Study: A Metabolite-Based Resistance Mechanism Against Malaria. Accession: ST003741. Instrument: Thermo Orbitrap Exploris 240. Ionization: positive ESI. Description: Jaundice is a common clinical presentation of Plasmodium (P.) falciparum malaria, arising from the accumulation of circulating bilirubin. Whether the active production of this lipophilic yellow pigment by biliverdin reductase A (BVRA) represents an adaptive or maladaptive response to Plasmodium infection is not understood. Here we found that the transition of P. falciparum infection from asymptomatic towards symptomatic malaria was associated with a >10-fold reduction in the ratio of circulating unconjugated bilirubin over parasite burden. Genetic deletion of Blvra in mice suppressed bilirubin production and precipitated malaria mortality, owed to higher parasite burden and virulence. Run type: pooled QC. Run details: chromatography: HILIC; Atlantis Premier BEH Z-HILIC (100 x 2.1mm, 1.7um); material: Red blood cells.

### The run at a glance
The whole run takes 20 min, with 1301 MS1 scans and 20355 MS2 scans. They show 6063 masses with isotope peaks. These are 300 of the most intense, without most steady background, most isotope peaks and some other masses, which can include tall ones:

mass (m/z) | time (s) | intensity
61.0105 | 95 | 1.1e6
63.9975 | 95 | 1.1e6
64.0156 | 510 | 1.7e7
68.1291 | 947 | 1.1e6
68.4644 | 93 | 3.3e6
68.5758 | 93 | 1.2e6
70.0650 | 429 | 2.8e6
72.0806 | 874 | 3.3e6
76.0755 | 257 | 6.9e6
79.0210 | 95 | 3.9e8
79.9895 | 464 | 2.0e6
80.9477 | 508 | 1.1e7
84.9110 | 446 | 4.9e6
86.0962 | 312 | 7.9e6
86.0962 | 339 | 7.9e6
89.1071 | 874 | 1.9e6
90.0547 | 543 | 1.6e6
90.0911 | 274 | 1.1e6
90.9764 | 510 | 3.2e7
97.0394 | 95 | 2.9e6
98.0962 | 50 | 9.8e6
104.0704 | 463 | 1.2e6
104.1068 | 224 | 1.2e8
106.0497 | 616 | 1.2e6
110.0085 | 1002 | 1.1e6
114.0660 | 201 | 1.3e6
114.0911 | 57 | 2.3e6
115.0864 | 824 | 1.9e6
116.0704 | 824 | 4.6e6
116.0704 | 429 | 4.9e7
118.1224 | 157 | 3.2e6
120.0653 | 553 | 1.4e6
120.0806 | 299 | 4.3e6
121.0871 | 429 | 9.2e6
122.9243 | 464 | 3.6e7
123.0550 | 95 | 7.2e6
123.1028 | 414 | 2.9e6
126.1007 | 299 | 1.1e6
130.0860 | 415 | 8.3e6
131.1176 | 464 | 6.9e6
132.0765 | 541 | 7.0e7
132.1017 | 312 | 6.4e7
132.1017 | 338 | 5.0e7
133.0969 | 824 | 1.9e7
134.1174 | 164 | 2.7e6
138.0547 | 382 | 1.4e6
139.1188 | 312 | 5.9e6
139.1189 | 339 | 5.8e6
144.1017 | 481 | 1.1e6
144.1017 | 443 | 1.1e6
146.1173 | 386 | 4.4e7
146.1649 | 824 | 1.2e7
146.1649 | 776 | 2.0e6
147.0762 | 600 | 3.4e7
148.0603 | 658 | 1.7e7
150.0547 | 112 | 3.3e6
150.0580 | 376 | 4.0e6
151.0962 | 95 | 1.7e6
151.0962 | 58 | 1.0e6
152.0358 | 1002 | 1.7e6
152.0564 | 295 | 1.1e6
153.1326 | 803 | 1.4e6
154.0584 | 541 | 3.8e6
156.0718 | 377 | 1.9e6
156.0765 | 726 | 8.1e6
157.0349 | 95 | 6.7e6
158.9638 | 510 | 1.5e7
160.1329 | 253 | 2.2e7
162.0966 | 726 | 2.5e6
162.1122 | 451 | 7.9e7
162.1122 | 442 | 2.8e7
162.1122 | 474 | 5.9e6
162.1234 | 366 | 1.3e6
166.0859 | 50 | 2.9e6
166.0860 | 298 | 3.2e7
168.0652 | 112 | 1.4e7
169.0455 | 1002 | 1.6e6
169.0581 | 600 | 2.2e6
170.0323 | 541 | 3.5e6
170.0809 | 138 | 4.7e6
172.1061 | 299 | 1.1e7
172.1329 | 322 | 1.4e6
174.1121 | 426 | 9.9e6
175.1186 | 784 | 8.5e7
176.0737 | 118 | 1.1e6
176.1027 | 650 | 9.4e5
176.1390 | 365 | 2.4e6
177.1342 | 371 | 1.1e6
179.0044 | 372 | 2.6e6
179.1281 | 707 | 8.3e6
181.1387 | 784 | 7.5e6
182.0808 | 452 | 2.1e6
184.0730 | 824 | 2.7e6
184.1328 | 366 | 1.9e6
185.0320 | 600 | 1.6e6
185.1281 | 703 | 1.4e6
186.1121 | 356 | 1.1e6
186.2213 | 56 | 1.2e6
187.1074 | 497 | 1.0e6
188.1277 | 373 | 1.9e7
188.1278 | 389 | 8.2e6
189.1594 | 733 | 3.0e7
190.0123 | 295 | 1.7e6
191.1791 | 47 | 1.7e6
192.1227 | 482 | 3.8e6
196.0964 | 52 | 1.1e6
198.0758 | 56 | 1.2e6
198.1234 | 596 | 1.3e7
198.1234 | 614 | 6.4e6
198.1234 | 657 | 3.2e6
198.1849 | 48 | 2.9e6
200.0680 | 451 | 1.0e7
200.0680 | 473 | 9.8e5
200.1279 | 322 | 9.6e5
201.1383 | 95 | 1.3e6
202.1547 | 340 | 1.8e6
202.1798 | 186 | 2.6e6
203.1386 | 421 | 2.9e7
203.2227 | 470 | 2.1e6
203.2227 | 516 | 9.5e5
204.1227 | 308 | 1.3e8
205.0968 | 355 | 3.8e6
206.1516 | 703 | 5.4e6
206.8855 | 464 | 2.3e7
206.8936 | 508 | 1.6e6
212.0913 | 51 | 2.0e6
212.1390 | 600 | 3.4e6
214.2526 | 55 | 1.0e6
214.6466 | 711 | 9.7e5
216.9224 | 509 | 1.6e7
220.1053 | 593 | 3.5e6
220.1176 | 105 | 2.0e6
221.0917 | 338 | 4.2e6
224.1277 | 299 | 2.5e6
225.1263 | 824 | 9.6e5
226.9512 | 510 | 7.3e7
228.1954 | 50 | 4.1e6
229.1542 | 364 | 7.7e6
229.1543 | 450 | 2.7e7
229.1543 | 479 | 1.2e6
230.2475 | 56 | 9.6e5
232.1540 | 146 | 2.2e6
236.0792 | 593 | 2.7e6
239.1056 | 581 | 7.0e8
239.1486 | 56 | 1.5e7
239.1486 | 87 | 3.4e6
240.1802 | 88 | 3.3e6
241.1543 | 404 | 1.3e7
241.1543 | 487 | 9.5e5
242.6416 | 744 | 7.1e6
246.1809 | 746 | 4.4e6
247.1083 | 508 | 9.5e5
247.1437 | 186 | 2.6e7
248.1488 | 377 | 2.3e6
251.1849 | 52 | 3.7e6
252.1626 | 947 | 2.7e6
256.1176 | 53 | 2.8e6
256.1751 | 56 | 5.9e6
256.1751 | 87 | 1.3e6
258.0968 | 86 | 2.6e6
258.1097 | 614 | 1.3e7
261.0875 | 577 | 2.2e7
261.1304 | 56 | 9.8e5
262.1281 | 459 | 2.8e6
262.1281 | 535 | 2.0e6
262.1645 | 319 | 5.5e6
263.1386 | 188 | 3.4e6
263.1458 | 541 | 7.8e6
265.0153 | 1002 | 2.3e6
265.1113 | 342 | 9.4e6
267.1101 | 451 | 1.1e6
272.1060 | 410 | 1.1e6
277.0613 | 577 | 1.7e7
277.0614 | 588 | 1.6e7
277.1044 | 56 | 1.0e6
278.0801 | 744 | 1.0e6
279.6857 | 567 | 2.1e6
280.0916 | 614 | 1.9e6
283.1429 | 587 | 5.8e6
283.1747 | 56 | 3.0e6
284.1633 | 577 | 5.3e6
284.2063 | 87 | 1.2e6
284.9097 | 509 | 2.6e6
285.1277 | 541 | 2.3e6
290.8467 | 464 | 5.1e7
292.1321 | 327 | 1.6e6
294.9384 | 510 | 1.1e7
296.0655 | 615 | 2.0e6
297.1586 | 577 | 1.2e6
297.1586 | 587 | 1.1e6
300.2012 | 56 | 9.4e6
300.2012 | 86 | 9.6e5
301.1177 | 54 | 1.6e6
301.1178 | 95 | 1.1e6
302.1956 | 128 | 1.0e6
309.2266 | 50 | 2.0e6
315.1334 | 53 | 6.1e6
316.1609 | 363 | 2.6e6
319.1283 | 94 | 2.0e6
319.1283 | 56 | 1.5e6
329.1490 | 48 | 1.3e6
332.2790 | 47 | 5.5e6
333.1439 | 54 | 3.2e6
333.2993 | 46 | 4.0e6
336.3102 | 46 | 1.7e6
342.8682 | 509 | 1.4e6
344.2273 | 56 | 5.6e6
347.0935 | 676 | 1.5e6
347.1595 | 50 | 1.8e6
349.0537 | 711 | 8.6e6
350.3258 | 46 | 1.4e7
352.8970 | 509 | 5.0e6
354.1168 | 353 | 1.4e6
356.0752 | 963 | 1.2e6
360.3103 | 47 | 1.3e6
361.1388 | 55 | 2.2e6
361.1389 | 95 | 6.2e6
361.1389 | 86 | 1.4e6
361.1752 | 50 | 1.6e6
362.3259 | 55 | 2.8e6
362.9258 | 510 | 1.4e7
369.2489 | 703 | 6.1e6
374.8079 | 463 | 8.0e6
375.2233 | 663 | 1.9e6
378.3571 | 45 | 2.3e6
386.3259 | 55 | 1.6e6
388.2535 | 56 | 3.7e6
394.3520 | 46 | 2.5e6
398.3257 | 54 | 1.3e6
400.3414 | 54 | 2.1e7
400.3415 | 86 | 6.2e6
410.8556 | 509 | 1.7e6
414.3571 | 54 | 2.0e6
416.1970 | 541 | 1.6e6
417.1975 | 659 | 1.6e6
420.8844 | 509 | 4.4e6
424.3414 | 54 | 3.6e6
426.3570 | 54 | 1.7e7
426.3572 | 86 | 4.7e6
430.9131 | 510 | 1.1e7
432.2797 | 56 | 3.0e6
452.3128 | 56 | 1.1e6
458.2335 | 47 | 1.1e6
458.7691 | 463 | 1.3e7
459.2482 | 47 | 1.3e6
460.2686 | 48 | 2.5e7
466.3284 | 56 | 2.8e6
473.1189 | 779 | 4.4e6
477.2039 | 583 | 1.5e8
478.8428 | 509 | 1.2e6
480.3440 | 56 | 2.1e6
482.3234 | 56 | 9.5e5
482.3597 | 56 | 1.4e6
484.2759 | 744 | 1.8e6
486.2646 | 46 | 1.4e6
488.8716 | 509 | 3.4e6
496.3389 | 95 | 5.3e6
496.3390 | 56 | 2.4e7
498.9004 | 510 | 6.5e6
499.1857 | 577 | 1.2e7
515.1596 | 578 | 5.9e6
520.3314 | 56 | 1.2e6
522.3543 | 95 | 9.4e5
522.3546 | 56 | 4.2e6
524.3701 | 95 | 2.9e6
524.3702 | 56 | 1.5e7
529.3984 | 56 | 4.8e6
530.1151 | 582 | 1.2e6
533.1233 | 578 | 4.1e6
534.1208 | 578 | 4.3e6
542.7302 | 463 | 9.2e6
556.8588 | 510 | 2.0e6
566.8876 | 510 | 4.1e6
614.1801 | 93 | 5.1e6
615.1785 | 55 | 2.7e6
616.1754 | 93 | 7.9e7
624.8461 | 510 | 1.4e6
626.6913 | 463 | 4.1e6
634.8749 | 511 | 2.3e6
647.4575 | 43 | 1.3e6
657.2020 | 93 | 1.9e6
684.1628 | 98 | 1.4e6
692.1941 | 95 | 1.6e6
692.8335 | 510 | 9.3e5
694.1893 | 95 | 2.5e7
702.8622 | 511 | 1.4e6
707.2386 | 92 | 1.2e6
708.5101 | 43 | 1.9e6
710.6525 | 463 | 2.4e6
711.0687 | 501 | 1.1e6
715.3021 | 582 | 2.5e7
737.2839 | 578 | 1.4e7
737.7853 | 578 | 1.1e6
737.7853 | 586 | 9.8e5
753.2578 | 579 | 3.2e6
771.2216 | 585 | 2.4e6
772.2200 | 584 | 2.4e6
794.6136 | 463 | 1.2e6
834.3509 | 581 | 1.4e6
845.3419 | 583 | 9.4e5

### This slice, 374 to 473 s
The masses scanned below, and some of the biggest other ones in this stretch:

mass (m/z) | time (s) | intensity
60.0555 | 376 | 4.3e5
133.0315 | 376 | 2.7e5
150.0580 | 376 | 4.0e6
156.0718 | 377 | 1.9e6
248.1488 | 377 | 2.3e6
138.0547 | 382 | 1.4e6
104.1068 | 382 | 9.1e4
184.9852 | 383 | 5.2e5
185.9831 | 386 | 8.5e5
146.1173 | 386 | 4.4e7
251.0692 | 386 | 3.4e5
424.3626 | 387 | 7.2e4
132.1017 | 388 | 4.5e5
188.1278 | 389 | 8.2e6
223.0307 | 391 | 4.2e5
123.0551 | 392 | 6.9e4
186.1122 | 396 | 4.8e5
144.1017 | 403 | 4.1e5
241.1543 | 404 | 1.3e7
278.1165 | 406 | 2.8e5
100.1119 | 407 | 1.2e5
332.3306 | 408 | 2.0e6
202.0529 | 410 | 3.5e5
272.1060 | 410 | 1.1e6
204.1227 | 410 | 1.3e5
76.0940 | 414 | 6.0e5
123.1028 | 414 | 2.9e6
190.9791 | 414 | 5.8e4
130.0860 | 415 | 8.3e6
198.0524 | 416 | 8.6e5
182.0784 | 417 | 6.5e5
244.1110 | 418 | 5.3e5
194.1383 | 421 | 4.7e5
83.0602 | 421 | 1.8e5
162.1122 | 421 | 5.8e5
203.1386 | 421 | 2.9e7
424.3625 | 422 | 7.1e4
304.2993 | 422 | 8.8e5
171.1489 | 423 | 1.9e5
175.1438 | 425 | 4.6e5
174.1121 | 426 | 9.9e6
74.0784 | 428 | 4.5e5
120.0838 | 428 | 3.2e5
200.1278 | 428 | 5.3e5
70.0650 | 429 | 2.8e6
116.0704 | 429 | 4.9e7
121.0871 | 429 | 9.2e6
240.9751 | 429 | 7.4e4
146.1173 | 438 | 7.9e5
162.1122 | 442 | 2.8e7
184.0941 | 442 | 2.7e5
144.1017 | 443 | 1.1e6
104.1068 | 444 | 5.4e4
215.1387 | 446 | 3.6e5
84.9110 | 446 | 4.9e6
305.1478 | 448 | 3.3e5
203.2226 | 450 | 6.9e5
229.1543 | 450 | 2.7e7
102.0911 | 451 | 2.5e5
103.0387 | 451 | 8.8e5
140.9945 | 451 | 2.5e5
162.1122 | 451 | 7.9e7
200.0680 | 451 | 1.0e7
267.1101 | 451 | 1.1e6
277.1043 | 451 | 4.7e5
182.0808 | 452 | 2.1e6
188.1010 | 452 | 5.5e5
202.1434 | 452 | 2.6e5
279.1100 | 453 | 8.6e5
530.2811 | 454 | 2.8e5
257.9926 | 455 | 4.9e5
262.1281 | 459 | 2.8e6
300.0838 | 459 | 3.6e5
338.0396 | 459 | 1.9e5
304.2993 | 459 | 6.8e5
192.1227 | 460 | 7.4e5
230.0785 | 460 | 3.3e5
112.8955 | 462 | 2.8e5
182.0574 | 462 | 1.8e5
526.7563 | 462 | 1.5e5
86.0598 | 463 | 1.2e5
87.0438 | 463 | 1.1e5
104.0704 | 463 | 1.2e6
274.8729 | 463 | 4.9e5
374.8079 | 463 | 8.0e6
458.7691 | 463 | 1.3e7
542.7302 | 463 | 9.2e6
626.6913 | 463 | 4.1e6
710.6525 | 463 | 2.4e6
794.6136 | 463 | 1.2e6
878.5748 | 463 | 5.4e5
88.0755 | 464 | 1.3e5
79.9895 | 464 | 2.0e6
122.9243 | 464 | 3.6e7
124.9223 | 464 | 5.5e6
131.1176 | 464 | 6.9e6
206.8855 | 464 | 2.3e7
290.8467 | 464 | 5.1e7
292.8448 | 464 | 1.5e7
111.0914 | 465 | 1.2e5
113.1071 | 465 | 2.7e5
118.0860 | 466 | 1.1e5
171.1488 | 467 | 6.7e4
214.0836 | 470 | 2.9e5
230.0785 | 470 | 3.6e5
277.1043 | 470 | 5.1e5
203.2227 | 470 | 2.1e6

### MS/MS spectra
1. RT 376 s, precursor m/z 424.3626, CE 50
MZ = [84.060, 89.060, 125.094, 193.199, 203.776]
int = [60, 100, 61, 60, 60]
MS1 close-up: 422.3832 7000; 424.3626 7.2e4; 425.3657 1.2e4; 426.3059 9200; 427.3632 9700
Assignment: [M+NH4]+ of C22H46O6; a weak lead is Laureth-5, CCCCCCCCCCCCOCCOCCOCCOCCOCCO or something close to it. Much of the strong signal is not assigned to this ion.

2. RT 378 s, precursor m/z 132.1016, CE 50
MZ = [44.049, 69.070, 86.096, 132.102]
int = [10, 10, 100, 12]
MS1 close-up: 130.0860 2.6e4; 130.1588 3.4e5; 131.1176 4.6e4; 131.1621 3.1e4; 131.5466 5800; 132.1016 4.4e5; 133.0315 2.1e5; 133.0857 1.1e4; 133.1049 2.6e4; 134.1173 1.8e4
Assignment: Likely Leucine, CC(C)CC(N)C(=O)O or a close isomer (C6H13NO2, [M+H]+). Likely class: Carboxylic acids and derivatives.

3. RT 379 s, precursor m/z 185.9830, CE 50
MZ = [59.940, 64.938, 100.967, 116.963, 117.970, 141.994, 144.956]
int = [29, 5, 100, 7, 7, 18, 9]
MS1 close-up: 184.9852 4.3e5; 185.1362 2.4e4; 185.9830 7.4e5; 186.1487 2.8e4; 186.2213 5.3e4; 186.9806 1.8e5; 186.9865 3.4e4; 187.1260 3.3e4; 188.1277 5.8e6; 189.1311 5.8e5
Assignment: Likely inorganic or metal-containing ion.

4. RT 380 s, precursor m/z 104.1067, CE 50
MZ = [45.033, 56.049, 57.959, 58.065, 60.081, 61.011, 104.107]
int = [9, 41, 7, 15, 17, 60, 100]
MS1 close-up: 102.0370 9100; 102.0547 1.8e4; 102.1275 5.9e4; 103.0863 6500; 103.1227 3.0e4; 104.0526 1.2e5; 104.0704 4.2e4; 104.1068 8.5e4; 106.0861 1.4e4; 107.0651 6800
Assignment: Ion formula C5H14NO+; adduct and structure open. Likely class: Organonitrogen compounds. The spectrum may be mixed.

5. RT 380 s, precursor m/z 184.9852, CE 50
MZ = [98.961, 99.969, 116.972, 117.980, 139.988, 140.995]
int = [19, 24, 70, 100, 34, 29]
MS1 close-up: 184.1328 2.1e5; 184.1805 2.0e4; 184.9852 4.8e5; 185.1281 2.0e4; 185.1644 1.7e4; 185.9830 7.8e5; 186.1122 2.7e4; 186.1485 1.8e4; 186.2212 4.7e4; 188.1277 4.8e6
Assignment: Likely inorganic or metal-containing ion.

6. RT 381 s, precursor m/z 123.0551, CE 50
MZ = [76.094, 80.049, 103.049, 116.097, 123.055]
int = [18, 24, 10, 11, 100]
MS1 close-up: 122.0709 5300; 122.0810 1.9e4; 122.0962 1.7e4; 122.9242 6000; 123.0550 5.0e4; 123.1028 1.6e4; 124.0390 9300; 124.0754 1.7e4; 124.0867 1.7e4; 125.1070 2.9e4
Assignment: C6H7N2O+; most likely C6H6N2O as [M+H]+. No structure assigned.

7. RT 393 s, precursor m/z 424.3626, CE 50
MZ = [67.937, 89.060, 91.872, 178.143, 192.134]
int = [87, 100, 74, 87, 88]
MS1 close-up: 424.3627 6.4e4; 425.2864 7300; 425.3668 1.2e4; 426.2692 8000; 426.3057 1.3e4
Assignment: Ion formula probably C22H50NO6+.

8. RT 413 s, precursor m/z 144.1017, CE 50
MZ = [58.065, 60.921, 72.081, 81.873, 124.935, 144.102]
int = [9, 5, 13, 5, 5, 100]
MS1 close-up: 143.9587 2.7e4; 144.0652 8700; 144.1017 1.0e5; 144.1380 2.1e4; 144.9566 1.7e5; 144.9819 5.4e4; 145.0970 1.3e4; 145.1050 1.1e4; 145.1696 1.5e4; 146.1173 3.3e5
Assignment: Ion formula C7H14NO2+; adduct and structure open.

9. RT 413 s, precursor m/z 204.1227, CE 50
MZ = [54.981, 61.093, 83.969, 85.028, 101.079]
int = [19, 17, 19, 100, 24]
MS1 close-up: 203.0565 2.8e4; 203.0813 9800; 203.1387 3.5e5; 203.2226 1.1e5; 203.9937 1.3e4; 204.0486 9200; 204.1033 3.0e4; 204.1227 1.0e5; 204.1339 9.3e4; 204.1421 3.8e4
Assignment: Ion formula C9H18NO4+; adduct and structure open.

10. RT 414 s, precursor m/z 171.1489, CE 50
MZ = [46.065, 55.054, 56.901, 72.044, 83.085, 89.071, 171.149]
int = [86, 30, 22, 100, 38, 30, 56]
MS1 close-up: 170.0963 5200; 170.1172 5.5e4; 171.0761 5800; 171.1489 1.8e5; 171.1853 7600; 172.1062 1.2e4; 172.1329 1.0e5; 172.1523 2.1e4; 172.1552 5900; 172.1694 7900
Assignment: 3-Cyclohexyl-1,1-dimethylurea, CN(C)C(=O)NC1CCCCC1; C9H18N2O, [M+H]+. No standard was run. Likely class: Organic carbonic acids and derivatives.
Chance of each structure for C9H18N2O [M+H]+: 0.92 3-Cyclohexyl-1,1-dimethylurea, CN(C)C(=O)NC1CCCCC1; 0.08 not listed

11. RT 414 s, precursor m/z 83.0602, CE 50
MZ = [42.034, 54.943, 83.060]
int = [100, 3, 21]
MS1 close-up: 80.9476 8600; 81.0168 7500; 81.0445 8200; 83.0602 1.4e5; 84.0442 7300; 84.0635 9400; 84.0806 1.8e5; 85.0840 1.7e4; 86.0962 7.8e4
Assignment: Ion formula C4H7N2+; adduct and structure open.

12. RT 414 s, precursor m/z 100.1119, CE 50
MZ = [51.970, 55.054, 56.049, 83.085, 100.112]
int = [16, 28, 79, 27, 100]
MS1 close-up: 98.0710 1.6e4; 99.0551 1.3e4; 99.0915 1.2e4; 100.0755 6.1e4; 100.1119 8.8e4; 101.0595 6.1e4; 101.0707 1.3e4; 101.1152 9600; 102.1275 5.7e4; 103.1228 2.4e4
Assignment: C6H14N+; most likely C6H13N as [M+H]+. No structure assigned.
Chance of each structure for C6H13N [M+H]+: 0.28 2,2,3-trimethylcyclopropan-1-amine, CC1C(N)C1(C)C; 0.06 Cyclohexylamine, NC1CCCCC1; 0.05 2-ethyl-3-methylcyclopropan-1-amine, CCC1C(C)C1N; 0.61 not listed

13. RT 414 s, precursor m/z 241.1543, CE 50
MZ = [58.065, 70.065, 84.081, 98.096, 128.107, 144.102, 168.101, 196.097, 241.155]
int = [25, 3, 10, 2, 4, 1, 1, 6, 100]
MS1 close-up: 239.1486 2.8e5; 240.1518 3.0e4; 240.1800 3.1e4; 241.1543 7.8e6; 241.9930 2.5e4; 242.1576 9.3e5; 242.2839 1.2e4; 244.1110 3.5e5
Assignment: Ion formula C12H21N2O3+; adduct and structure open.

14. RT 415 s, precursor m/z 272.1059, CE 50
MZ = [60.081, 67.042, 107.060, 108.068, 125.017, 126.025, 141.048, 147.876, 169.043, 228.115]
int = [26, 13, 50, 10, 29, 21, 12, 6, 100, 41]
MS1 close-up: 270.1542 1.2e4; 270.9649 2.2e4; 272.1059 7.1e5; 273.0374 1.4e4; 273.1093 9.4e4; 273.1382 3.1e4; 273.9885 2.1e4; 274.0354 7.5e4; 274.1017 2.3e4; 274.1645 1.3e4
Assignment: Ion formula C11H18N3O3S+; adduct and structure open. Likely class: Carboxylic acids and derivatives.

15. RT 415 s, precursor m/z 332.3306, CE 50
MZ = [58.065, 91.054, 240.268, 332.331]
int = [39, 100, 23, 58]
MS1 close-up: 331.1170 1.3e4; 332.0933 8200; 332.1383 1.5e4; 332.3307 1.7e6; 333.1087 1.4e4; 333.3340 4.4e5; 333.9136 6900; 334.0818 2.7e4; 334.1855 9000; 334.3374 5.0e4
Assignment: Benzyl-dimethyl-tetradecylammonium, CCCCCCCCCCCCCC[N+](C)(C)Cc1ccccc1 or a close isomer (C23H42N, [M]+). Likely class: Benzene and substituted derivatives.

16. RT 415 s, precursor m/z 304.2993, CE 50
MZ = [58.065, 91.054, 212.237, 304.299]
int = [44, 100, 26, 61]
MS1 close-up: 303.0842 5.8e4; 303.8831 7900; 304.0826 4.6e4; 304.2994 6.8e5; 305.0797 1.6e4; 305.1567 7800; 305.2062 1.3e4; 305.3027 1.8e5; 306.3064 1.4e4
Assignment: Benzododecinium, CCCCCCCCCCCC[N+](C)(C)Cc1ccccc1 or a close isomer (C21H38N, [M]+). Likely class: Benzene and substituted derivatives.

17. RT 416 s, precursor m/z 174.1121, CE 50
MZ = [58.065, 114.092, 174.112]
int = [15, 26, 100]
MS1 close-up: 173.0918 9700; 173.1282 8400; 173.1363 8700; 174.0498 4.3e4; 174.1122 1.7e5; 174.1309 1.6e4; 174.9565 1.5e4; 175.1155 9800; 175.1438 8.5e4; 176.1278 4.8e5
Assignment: Ion formula C8H16NO3+; adduct and structure open.
Chance of each structure for C8H16NO3 [M]+: 0.15 (4,4-dimethylmorpholin-4-ium-2-yl) acetate, CC(=O)OC1C[N+](C)(C)CCO1; 0.03 COC(=O)C1CC(O)C[N+]1(C)C (in silico); 0.82 not listed

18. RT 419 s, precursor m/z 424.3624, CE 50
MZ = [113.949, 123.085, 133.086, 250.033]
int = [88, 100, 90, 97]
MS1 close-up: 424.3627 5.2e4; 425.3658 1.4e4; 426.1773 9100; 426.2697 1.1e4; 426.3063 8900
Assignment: Ion formula probably C22H50NO6+. Much of the strong signal is not assigned to this ion.

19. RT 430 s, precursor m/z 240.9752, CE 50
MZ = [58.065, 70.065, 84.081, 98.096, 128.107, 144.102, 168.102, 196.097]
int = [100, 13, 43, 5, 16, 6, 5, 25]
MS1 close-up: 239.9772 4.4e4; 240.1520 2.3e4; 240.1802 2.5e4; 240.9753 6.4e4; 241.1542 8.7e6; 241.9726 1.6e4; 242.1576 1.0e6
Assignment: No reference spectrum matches. No confident formula. The spectrum may be mixed.

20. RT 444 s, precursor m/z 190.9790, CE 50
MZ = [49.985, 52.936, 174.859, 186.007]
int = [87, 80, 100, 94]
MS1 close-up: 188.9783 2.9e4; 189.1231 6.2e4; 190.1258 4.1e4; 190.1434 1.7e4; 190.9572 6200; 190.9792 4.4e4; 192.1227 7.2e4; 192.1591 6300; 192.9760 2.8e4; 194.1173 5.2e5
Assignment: Likely inorganic or metal-containing ion.

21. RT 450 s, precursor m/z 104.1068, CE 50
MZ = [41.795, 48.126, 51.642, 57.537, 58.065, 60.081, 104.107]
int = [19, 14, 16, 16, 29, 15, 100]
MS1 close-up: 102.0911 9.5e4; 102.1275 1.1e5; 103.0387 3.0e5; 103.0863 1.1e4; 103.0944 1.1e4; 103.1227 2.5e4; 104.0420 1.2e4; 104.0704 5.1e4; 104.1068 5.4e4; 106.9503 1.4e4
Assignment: Ion formula C5H14NO+; adduct and structure open. The spectrum may be mixed.

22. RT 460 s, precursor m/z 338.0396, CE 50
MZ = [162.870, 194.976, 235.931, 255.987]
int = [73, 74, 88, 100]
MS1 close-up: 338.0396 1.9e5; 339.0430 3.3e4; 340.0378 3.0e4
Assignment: Likely inorganic or metal-containing ion.

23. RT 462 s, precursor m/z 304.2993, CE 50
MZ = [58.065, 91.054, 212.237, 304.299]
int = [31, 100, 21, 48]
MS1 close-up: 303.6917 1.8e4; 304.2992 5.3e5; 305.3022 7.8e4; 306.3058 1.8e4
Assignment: Benzododecinium, CCCCCCCCCCCC[N+](C)(C)Cc1ccccc1 or a close isomer (C21H38N, [M]+). Likely class: Benzene and substituted derivatives.

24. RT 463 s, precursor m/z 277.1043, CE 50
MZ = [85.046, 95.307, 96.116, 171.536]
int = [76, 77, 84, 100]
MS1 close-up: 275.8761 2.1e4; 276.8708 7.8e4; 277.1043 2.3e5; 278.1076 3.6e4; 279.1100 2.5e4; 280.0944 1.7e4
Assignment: Ion formula probably C10H22KO6+. Another ion of the same compound would help confirm this. Much of the strong signal is not assigned to this ion.

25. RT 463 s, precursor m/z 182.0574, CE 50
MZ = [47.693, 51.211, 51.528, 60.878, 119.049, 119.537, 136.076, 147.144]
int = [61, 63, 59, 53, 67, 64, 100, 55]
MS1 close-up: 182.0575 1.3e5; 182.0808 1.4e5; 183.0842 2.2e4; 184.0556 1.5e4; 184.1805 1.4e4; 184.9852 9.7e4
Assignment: Ion formula probably C7H13KNO2+. Another ion of the same compound would help confirm this. Much of the strong signal is not assigned to this ion. The spectrum may be mixed.

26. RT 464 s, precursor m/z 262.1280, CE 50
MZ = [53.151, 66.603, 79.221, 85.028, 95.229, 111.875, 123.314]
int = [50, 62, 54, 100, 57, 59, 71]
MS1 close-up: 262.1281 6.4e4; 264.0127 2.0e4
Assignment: Ion formula C11H20NO6+; adduct and structure open. A better scan would help confirm this. Much of the strong signal is not assigned to this ion.

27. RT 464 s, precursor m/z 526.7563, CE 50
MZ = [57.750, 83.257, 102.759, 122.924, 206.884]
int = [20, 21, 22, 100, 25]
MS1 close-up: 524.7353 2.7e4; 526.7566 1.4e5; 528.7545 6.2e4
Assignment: Likely inorganic or metal-containing ion. A better scan would help confirm this.

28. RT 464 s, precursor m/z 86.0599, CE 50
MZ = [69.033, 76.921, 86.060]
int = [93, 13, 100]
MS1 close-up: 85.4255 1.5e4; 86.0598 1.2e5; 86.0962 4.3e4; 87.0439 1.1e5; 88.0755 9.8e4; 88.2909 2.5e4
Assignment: Ion formula C4H8NO+; adduct and structure open. A better scan would help confirm this.

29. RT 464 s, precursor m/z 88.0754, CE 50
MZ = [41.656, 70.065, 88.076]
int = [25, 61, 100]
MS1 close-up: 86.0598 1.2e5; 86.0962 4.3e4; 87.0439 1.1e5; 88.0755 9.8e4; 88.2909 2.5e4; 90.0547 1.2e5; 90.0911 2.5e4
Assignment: C4H10NO+; most likely C4H9NO as [M+H]+. No structure assigned. A better scan would help confirm this.
Chance of each structure for C4H9NO [M+H]+: 0.19 2-(1-Aziridinyl)ethanol, OCCN1CC1; 0.05 Dimethylacetamide, CC(=O)N(C)C; 0.05 pyrrolidin-3-ol, OC1CCNC1; 0.03 2-methylazetidin-2-ol, CC1(O)CCN1; 0.68 not listed

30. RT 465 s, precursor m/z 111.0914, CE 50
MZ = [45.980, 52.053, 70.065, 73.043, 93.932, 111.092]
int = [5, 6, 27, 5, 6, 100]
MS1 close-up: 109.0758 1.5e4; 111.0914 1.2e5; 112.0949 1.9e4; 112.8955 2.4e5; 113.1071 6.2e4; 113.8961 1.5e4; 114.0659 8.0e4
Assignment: Ion formula C6H11N2+; adduct and structure open.

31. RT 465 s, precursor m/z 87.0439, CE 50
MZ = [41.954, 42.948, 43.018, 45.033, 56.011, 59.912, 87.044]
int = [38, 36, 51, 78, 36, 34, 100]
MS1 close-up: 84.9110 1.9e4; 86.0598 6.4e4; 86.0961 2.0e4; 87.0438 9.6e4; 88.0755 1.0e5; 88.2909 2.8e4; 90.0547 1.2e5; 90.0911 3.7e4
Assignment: C4H7O2+; most likely C4H6O2 as [M+H]+. No structure assigned.

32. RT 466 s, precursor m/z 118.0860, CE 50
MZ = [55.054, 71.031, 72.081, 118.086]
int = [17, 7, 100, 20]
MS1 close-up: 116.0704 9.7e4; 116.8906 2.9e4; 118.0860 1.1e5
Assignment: Ion formula C5H12NO2+; adduct and structure open. Likely class: Carboxylic acids and derivatives.

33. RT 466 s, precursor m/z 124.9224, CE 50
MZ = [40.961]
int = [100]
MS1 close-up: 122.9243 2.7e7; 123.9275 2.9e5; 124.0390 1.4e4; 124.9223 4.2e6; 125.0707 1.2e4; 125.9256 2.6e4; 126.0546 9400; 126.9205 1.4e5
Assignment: Likely inorganic or metal-containing ion.

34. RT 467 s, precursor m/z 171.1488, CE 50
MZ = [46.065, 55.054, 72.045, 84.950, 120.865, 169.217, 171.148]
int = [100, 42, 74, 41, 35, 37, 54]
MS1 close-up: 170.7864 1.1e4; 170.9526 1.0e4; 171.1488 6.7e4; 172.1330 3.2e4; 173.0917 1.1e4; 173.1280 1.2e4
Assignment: C9H19N2O+; most likely C9H18N2O as [M+H]+. No structure assigned.
Chance of each structure for C9H18N2O [M+H]+: 0.17 3-Cyclohexyl-1,1-dimethylurea, CN(C)C(=O)NC1CCCCC1; 0.83 not listed

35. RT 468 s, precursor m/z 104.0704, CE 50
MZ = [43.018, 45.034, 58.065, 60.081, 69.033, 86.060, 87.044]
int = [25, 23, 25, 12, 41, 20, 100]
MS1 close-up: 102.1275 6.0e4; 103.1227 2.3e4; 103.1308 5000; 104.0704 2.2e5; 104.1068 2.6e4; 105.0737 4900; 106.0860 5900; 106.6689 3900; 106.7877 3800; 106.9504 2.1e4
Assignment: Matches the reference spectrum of gamma-Aminobutyric acid. Formula C4H9NO2, ion [M+H]+, structure NCCCC(=O)O. Class: Carboxylic acids and derivatives.

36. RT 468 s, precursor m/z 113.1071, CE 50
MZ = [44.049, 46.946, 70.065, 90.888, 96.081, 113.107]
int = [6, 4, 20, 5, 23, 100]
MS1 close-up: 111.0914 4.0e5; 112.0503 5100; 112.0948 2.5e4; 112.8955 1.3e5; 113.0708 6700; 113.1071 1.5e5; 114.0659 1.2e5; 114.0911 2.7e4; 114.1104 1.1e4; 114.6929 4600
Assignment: Ion formula C6H13N2+; adduct and structure open.

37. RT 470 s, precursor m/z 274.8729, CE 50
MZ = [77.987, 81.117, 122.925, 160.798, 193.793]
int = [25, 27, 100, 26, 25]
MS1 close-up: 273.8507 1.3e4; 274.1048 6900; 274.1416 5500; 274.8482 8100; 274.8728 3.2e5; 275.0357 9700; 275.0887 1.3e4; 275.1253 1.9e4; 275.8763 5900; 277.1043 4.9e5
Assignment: Likely inorganic or metal-containing ion.

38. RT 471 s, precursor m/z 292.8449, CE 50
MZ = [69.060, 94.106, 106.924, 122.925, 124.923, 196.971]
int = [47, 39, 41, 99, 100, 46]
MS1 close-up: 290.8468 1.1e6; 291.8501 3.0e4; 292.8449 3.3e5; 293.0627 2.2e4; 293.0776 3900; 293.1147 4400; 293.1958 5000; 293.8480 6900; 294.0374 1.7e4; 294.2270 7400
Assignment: Likely inorganic or metal-containing ion.

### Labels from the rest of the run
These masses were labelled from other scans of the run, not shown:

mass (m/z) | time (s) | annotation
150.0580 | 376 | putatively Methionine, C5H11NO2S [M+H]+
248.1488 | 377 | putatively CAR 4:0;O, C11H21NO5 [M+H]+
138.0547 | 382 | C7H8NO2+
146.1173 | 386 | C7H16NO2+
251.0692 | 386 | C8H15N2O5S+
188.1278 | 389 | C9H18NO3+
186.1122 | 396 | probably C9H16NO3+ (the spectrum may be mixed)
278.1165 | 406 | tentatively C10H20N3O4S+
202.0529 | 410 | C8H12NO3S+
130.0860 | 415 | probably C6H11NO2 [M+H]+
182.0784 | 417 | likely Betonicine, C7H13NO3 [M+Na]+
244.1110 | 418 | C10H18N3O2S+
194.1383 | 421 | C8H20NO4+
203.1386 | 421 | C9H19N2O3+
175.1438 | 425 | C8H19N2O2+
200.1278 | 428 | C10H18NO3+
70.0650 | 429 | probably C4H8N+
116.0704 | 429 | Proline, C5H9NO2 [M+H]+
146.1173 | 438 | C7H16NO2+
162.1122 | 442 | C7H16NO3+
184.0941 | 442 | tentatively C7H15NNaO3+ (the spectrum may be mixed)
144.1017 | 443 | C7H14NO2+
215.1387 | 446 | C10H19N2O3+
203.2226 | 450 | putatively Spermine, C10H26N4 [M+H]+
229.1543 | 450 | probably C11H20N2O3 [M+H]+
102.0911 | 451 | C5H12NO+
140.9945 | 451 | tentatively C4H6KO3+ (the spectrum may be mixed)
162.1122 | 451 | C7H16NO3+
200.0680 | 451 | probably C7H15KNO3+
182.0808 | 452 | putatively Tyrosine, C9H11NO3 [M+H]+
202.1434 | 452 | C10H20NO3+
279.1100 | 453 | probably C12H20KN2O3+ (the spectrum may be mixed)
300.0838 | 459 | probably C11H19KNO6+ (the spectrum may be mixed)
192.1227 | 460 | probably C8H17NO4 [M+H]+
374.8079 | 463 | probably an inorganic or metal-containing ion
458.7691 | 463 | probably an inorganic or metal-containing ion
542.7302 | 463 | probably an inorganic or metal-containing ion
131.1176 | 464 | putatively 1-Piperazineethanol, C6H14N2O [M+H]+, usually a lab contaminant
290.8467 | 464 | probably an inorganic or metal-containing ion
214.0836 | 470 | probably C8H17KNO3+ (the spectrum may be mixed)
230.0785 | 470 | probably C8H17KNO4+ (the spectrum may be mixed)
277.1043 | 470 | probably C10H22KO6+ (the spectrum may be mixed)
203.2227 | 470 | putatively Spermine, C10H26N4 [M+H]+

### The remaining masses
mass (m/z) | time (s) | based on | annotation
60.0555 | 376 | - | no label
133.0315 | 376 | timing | probably [M+H-NH3]+ of the molecule that gives 150.0580 (putatively Methionine)
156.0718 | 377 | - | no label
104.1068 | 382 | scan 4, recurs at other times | C5H14NO+ (the spectrum may be mixed) (perhaps background, or a peak's tail)
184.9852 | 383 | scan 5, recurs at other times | probably an inorganic or metal-containing ion (perhaps background, or a peak's tail)
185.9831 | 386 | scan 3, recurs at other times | probably an inorganic or metal-containing ion (perhaps background, or a peak's tail)
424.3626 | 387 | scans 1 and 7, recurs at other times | tentatively Laureth-5 or an isomer, C22H46O6 [M+NH4]+ (the spectrum may be mixed), usually a lab contaminant (perhaps background, or a peak's tail)
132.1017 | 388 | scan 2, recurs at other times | likely Leucine or an isomer, C6H13NO2 [M+H]+ (perhaps background, or a peak's tail)
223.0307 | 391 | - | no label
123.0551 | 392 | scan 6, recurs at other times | probably C6H6N2O [M+H]+ (perhaps background, or a peak's tail)
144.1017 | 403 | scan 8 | C7H14NO2+
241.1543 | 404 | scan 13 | C12H21N2O3+
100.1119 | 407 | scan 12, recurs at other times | probably C6H13N [M+H]+ (perhaps background, or a peak's tail)
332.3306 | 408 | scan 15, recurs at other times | Benzyl-dimethyl-tetradecylammonium or an isomer, C23H42N [M]+, usually a lab contaminant (perhaps background, or a peak's tail)
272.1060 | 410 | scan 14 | C11H18N3O3S+
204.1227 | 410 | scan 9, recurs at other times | C9H18NO4+ (perhaps background, or a peak's tail)
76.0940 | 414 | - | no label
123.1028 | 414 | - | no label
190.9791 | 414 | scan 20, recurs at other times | probably an inorganic or metal-containing ion (perhaps background, or a peak's tail)
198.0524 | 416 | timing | probably [M+K]+ of the molecule that gives 182.0784 (likely Betonicine)
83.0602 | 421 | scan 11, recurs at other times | C4H7N2+ (perhaps background, or a peak's tail)
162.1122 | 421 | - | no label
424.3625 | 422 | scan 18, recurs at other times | tentatively C22H50NO6+ (the spectrum may be mixed) (perhaps background, or a peak's tail)
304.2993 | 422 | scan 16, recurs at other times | Benzododecinium or an isomer, C21H38N [M]+, usually a lab contaminant (perhaps background, or a peak's tail)
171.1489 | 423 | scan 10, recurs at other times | 3-Cyclohexyl-1,1-dimethylurea, C9H18N2O [M+H]+ (perhaps background, or a peak's tail)
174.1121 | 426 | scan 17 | C8H16NO3+
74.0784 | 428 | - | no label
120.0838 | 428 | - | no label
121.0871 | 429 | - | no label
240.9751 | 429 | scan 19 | no label
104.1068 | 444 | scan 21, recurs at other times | probably C5H14NO+ (the spectrum may be mixed) (perhaps background, or a peak's tail)
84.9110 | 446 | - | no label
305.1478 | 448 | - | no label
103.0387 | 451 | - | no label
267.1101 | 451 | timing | probably [M+K]+ of the molecule that gives 229.1543 (C11H20N2O3)
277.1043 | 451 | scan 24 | tentatively C10H22KO6+ (the spectrum may be mixed)
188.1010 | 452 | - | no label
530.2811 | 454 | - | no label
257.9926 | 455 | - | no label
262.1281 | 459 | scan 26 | probably C11H20NO6+ (the spectrum may be mixed)
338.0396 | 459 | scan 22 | probably an inorganic or metal-containing ion
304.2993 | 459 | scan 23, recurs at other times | Benzododecinium or an isomer, C21H38N [M]+, usually a lab contaminant (perhaps background, or a peak's tail)
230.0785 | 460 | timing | probably [M+K]+ of the molecule that gives 192.1227 (C8H17NO4)
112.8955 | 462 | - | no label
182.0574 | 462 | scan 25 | tentatively C7H13KNO2+ (the spectrum may be mixed)
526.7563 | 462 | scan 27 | probably an inorganic or metal-containing ion
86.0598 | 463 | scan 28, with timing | probably [M+H-H2O]+ of the molecule that gives 104.0704 (putatively gamma-Aminobutyric acid)
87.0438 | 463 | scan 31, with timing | probably [M+H-NH3]+ of the molecule that gives 104.0704 (putatively gamma-Aminobutyric acid)
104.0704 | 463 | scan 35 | putatively gamma-Aminobutyric acid, C4H9NO2 [M+H]+
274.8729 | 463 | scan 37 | probably an inorganic or metal-containing ion
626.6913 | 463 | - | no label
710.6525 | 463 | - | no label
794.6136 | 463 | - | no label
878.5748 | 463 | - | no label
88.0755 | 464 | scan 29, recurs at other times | probably C4H9NO [M+H]+ (perhaps background, or a peak's tail)
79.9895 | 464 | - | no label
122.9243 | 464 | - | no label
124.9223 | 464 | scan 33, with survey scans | probably an isotope peak of 122.9243
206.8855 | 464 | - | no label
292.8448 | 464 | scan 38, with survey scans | probably an isotope peak of 290.8467
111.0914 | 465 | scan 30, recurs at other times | C6H11N2+ (perhaps background, or a peak's tail)
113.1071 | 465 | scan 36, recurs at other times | C6H13N2+ (perhaps background, or a peak's tail)
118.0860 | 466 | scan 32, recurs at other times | C5H12NO2+ (perhaps background, or a peak's tail)
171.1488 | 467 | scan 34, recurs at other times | probably C9H18N2O [M+H]+ (perhaps background, or a peak's tail)

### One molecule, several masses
- At 376 s, 2 masses probably come from one molecule, putatively Methionine (C5H11NO2S): 150.0580 [M+H]+ and 133.0315 [M+H-NH3]+.
- At 417 s, 2 masses probably come from one molecule, likely Betonicine (C7H13NO3): 182.0784 [M+Na]+ and 198.0524 [M+K]+.
- At 450 s, 2 masses probably come from one molecule, C11H20N2O3: 229.1543 [M+H]+ and 267.1101 [M+K]+.
- At 460 s, 2 masses probably come from one molecule, C8H17NO4: 192.1227 [M+H]+ and 230.0785 [M+K]+.
- At 463 s, 3 masses probably come from one molecule, putatively gamma-Aminobutyric acid (C4H9NO2): 104.0704 [M+H]+, 86.0598 [M+H-H2O]+ and 87.0438 [M+H-NH3]+.